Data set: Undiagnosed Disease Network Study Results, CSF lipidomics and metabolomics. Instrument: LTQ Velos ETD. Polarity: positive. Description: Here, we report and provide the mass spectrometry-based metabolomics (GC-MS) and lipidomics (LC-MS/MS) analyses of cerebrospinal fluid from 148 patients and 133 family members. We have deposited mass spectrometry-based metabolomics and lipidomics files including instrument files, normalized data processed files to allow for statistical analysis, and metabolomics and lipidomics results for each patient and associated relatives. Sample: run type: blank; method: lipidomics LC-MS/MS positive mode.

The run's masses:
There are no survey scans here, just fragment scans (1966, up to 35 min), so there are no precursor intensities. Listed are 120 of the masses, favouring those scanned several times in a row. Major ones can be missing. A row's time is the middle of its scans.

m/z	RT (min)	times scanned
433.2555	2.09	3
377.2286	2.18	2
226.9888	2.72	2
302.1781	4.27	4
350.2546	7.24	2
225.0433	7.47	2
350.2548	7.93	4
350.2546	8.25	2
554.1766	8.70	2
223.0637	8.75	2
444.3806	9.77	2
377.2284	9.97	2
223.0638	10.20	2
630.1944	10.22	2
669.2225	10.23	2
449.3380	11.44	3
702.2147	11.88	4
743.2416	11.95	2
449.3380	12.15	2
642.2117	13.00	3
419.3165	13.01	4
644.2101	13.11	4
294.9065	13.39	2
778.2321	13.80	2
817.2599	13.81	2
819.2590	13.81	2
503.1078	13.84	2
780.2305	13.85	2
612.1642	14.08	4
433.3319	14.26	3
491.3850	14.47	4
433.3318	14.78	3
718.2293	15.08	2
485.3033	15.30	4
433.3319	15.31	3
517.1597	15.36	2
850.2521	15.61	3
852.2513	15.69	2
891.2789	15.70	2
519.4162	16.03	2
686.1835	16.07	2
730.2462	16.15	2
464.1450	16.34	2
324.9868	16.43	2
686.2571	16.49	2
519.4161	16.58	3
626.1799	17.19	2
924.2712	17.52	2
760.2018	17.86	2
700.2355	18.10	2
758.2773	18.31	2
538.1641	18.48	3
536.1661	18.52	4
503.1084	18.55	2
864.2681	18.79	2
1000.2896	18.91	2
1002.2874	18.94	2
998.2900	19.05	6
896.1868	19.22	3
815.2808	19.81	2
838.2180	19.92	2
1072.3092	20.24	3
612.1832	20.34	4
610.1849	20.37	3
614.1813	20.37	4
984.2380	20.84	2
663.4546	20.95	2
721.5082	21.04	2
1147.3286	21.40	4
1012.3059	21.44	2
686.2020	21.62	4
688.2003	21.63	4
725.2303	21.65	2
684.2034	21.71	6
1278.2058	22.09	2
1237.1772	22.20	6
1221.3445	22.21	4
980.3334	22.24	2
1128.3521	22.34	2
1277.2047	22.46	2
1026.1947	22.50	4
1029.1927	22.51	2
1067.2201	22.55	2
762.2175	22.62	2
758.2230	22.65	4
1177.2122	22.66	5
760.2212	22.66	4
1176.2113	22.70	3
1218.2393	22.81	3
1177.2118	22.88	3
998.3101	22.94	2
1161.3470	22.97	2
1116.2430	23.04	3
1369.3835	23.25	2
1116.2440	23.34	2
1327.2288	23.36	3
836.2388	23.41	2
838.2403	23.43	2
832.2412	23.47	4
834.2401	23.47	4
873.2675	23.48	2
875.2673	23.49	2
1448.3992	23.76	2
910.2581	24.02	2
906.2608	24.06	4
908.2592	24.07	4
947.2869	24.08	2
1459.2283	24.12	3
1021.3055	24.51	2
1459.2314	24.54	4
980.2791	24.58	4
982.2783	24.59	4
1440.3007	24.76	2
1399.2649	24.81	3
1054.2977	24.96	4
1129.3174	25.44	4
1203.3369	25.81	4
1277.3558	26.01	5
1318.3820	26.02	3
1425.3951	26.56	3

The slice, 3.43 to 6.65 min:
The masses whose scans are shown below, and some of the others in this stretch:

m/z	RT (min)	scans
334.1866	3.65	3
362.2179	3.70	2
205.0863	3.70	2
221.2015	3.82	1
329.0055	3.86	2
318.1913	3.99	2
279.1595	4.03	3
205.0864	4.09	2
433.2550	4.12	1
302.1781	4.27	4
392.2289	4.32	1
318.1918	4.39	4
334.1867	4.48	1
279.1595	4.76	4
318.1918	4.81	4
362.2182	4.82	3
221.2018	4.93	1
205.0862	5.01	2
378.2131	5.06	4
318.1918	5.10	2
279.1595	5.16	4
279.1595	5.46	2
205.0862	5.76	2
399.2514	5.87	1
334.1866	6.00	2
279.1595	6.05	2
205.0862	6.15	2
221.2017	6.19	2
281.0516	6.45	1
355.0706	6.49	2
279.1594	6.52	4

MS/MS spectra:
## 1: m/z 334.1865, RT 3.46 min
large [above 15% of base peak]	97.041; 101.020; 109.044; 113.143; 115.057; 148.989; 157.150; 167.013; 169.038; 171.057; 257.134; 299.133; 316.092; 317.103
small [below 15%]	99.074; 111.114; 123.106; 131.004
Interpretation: The ion is C15H28NO7+. This scan alone may not settle the call. Some main peaks are unassigned, so the spectrum may be mixed.

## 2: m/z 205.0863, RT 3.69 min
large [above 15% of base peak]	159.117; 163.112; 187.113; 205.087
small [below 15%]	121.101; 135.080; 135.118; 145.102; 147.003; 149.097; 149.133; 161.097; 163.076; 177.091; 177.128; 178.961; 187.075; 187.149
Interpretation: Best ion formula, uncertain: C12H13O3+. This scan alone may not settle the call.

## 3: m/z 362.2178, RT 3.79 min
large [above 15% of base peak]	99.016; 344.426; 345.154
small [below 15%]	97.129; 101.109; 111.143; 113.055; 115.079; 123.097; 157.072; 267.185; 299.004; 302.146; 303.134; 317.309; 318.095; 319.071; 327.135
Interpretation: The ion is C17H32NO7+. This scan alone may not settle the call. Some main peaks are unassigned, so the spectrum may be mixed.

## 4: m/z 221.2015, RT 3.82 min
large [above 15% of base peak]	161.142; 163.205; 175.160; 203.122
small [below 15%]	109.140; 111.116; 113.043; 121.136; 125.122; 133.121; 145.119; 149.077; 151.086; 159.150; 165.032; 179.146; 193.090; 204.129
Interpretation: Neutral losses: C2H6O to 175.160. Low-mass fragments fit 111.116 C8H15+. No confident formula. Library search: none.

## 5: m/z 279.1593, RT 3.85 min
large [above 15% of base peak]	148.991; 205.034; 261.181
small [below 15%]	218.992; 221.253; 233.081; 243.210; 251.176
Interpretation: The ion is C16H23O4+. This scan alone may not settle the call. Some main peaks are unassigned, so the spectrum may be mixed.

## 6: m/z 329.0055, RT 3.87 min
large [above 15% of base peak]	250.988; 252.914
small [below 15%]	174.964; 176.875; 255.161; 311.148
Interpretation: The ion is C10H14KN2O4S2+. This scan alone may not settle the call. Some main peaks are unassigned, so the spectrum may be mixed.

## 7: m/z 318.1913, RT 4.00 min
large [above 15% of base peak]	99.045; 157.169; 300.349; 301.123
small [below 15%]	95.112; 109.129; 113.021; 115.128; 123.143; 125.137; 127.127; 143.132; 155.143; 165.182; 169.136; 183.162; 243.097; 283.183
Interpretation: The ion is C15H28NO6+. This scan alone may not settle the call. Some main peaks are unassigned, so the spectrum may be mixed.

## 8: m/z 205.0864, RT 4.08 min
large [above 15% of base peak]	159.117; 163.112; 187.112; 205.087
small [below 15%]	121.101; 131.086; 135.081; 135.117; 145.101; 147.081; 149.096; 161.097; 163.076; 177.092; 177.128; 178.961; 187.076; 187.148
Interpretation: Best ion formula, uncertain: C12H13O3+. This scan alone may not settle the call.

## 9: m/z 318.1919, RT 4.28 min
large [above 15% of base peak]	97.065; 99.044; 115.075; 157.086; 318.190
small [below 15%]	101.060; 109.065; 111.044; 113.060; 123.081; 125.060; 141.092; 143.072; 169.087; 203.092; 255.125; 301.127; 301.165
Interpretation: Likely formula C15H24O6 ([M+NH4]+, ion C15H28NO6+).
Assigned peaks:
- 97.065 = C6H9O+
- 99.044 = C5H7O2+
- 101.060 = C5H9O2+
- 109.065 = C7H9O+
- 111.044 = C6H7O2+
- 113.060 = C6H9O2+
- 115.075 = C6H11O2+
- 123.081 = C8H11O+
- 125.060 = C7H9O2+
- 141.092 = C8H13O2+
- 157.086 = C8H13O3+
- 169.087 = C9H13O3+
- 203.092 = C9H15O5+
- 301.165 = C15H25O6+
- 318.190 = precursor

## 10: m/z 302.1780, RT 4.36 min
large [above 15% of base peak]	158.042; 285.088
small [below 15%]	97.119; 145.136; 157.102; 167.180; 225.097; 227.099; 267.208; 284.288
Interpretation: Best ion formula, uncertain: C16H21FN5+. This scan alone may not settle the call.
Chance of each structure for C16H20FN5 [M+H]+:
- 0.20 Indaziflam, Cc1ccc2c(c1)C(Nc1nc(N)nc(C(C)F)n1)C(C)C2
- 0.80 other
Assigned peaks:
- 158.042 = C10H5FN+
- 227.099 = C14H12FN2+

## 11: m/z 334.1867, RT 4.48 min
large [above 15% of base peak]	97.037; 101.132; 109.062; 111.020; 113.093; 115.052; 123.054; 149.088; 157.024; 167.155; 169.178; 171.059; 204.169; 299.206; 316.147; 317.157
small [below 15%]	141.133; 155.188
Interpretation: Low-mass fragments fit 167.155 C10H19N2+, 101.132 C7H17+. No confident formula. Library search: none.

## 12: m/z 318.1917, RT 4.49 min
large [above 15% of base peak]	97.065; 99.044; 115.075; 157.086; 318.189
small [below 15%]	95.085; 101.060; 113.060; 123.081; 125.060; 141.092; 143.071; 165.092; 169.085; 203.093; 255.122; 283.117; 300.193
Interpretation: Likely formula C15H24O6 ([M+NH4]+, ion C15H28NO6+).
Assigned peaks:
- 97.065 = C6H9O+
- 99.044 = C5H7O2+
- 101.060 = C5H9O2+
- 113.060 = C6H9O2+
- 115.075 = C6H11O2+
- 125.060 = C7H9O2+
- 141.092 = C8H13O2+
- 157.086 = C8H13O3+
- 169.085 = C9H13O3+
- 203.093 = C9H15O5+
- 255.122 = C13H19O5+
- 318.189 = precursor

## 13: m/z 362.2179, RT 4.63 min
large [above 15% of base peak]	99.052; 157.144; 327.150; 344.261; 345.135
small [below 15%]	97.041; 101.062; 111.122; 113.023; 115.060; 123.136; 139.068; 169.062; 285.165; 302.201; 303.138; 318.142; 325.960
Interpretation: The ion is C17H32NO7+. This scan alone may not settle the call. Some main peaks are unassigned, so the spectrum may be mixed.

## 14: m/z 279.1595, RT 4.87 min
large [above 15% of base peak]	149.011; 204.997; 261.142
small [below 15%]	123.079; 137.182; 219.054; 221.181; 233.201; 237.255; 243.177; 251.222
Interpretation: The ion is C16H23O4+. This scan alone may not settle the call. Some main peaks are unassigned, so the spectrum may be mixed.

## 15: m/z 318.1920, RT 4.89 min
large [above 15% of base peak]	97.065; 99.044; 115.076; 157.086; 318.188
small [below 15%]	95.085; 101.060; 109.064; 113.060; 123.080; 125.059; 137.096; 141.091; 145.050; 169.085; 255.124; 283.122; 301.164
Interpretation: Likely formula C15H24O6 ([M+NH4]+, ion C15H28NO6+).
Assigned peaks:
- 95.085 = C7H11+
- 97.065 = C6H9O+
- 99.044 = C5H7O2+
- 101.060 = C5H9O2+
- 109.064 = C7H9O+
- 113.060 = C6H9O2+
- 115.076 = C6H11O2+
- 123.080 = C8H11O+
- 145.050 = C6H9O4+
- 157.086 = C8H13O3+
- 169.085 = C9H13O3+
- 255.124 = C13H19O5+
- 318.188 = precursor

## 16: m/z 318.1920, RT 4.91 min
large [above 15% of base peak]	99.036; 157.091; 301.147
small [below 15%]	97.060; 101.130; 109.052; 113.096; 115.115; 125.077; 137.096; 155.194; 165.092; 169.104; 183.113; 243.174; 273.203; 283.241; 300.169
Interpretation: The ion is C15H28NO6+. This scan alone may not settle the call. Some main peaks are unassigned, so the spectrum may be mixed.

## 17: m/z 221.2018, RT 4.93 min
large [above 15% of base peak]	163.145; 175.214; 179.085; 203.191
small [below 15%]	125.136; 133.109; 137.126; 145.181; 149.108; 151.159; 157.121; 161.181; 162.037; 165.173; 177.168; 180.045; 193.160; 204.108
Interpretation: Neutral losses: H2O to 203.191, C2H4O2 to 161.181. No confident formula. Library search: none.

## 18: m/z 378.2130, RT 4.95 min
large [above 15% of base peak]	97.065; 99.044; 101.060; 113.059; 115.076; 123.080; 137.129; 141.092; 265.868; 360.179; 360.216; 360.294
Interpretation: Formula candidates: C17H32NO8+ 0.33. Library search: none.

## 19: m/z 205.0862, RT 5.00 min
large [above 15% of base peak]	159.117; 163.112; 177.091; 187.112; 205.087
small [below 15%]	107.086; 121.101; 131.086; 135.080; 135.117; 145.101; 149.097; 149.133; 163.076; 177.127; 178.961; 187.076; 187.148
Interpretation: Best ion formula, uncertain: C12H13O3+.

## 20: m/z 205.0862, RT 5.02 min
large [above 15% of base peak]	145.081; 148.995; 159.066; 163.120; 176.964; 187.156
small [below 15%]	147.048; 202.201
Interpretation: Best ion formula, uncertain: C12H13O3+. This scan alone may not settle the call. Some main peaks are unassigned, so the spectrum may be mixed.

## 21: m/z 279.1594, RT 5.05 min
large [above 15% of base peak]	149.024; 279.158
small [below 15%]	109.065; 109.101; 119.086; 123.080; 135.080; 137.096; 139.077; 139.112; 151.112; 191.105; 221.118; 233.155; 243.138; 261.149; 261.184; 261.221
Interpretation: Likely formula C16H22O4 ([M+H]+, ion C16H23O4+).
Chance of each structure for C16H22O4 [M+H]+:
- 0.16 Dibutyl phthalate, CCCCOC(=O)c1ccccc1C(=O)OCCCC
- 0.07 Diisobutyl phthalate, CC(C)COC(=O)c1ccccc1C(=O)OCC(C)C
- 0.04 bis(prop-1-ynyl) decanedioate, CC#COC(=O)CCCCCCCCC(=O)OC#CC
- 0.03 Octyl hydrogen phthalate, CCCCCCCCOC(=O)c1ccccc1C(=O)O
- 0.03 bis(but-2-ynyl) octanedioate, CC#CCOC(=O)CCCCCCC(=O)OCC#CC
- 0.67 other
Assigned peaks:
- 109.101 = C8H13+
- 123.080 = C8H11O+
- 135.080 = C9H11O+
- 137.096 = C9H13O+
- 149.024 = C8H5O3+
- 151.112 = C10H15O+
- 191.105 = C12H15O2+
- 221.118 = C13H17O3+
- 233.155 = C15H21O2+
- 261.149 = C16H21O3+
- 279.158 = precursor

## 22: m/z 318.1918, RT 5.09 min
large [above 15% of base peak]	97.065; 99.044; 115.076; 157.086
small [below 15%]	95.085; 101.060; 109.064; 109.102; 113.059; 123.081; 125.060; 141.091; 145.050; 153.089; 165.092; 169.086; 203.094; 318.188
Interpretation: Likely formula C15H24O6 ([M+NH4]+, ion C15H28NO6+).
Assigned peaks:
- 95.085 = C7H11+
- 97.065 = C6H9O+
- 99.044 = C5H7O2+
- 101.060 = C5H9O2+
- 109.064 = C7H9O+
- 109.102 = C8H13+
- 115.076 = C6H11O2+
- 123.081 = C8H11O+
- 125.060 = C7H9O2+
- 141.091 = C8H13O2+
- 145.050 = C6H9O4+
- 157.086 = C8H13O3+
- 165.092 = C10H13O2+
- 169.086 = C9H13O3+
- 318.188 = precursor

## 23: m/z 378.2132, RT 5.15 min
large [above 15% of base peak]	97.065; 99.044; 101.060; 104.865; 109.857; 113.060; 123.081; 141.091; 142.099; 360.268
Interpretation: Best ion formula, uncertain: C17H32NO8+. The call may need more than this one scan.
Assigned peaks:
- 97.065 = C6H9O+
- 99.044 = C5H7O2+
- 101.060 = C5H9O2+
- 113.060 = C6H9O2+
- 123.081 = C8H11O+
- 141.091 = C8H13O2+

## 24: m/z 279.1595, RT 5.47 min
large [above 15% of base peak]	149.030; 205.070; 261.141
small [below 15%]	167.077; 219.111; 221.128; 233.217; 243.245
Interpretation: The ion is C16H23O4+. This scan alone may not settle the call. Some main peaks are unassigned, so the spectrum may be mixed.

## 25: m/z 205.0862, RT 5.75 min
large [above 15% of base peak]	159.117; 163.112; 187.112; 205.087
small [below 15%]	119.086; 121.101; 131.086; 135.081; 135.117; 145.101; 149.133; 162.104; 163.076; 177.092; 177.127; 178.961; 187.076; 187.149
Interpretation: Best ion formula, uncertain: C12H13O3+. This scan alone may not settle the call.

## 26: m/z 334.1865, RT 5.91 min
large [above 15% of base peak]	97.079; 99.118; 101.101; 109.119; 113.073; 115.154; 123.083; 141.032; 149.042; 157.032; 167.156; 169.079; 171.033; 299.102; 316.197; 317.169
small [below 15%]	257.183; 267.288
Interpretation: Low-mass fragments fit 167.156 C10H19N2+, 99.118 C7H15+. No confident formula. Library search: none.

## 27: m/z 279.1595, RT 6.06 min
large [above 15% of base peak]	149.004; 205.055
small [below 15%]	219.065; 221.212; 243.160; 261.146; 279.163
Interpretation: The ion is C16H23O4+. This scan alone may not settle the call. Some main peaks are unassigned, so the spectrum may be mixed.

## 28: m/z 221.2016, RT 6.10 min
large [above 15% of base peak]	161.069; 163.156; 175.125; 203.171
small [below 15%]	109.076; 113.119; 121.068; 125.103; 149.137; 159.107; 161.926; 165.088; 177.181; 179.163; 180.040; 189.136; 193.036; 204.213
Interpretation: Low-mass fragments fit 109.076 C6H9N2+. No confident formula. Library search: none.

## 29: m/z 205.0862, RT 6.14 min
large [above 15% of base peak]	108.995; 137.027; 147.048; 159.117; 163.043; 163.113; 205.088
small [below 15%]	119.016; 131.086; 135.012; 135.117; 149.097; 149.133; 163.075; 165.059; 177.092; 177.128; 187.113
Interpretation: Best ion formula, uncertain: C12H13O3+.

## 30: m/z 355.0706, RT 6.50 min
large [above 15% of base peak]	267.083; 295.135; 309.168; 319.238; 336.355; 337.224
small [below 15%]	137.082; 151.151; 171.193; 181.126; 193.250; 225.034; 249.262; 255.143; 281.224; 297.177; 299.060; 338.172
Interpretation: Reads as siloxane background ion. This scan alone may not settle the call.

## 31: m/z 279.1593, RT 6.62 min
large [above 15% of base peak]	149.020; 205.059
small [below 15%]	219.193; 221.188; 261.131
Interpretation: Best ion formula, uncertain: C16H23O4+. This scan alone may not settle the call. Some main peaks are unassigned, so the spectrum may be mixed.

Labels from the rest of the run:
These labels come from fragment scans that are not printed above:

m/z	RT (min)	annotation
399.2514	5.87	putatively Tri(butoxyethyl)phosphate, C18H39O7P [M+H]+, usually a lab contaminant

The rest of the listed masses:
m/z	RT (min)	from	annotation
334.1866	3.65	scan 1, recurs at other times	probably C15H28NO7+ (the spectrum may be mixed) (perhaps background, or a peak's tail)
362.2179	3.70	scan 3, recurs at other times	probably C17H32NO7+ (the spectrum may be mixed) (perhaps background, or a peak's tail)
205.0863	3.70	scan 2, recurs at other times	tentatively C12H13O3+ (perhaps background, or a peak's tail)
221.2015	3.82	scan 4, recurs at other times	unknown (perhaps background, or a peak's tail)
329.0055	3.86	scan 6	probably C10H14KN2O4S2+ (the spectrum may be mixed)
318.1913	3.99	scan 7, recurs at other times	probably C15H28NO6+ (the spectrum may be mixed) (perhaps background, or a peak's tail)
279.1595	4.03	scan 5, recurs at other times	probably C16H23O4+ (the spectrum may be mixed) (perhaps background, or a peak's tail)
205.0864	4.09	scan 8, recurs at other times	tentatively C12H13O3+ (perhaps background, or a peak's tail)
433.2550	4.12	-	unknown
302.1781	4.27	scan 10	tentatively C16H21FN5+
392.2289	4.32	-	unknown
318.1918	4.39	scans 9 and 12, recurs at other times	probably C15H24O6 [M+NH4]+ (perhaps background, or a peak's tail)
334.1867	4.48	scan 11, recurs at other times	unknown (perhaps background, or a peak's tail)
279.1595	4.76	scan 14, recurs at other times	probably C16H23O4+ (the spectrum may be mixed) (perhaps background, or a peak's tail)
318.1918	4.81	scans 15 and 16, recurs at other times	probably C15H24O6 [M+NH4]+ (perhaps background, or a peak's tail)
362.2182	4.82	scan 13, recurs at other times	probably C17H32NO7+ (the spectrum may be mixed) (perhaps background, or a peak's tail)
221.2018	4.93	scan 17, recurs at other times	unknown (perhaps background, or a peak's tail)
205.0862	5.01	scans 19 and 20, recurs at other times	tentatively C12H13O3+ (perhaps background, or a peak's tail)
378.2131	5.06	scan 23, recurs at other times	tentatively C17H32NO8+ (perhaps background, or a peak's tail)
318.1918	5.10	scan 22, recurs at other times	probably C15H24O6 [M+NH4]+ (perhaps background, or a peak's tail)
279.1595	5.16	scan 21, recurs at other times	probably C16H22O4 [M+H]+ (perhaps background, or a peak's tail)
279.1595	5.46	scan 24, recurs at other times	probably C16H23O4+ (the spectrum may be mixed) (perhaps background, or a peak's tail)
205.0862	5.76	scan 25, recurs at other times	tentatively C12H13O3+ (perhaps background, or a peak's tail)
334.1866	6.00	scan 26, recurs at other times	unknown (perhaps background, or a peak's tail)
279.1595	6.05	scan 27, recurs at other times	probably C16H23O4+ (the spectrum may be mixed) (perhaps background, or a peak's tail)
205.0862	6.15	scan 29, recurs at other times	tentatively C12H13O3+ (perhaps background, or a peak's tail)
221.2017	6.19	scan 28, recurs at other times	unknown (perhaps background, or a peak's tail)
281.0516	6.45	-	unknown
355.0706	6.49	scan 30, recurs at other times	probably a siloxane background ion (perhaps background, or a peak's tail)
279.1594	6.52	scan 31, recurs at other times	tentatively C16H23O4+ (the spectrum may be mixed) (perhaps background, or a peak's tail)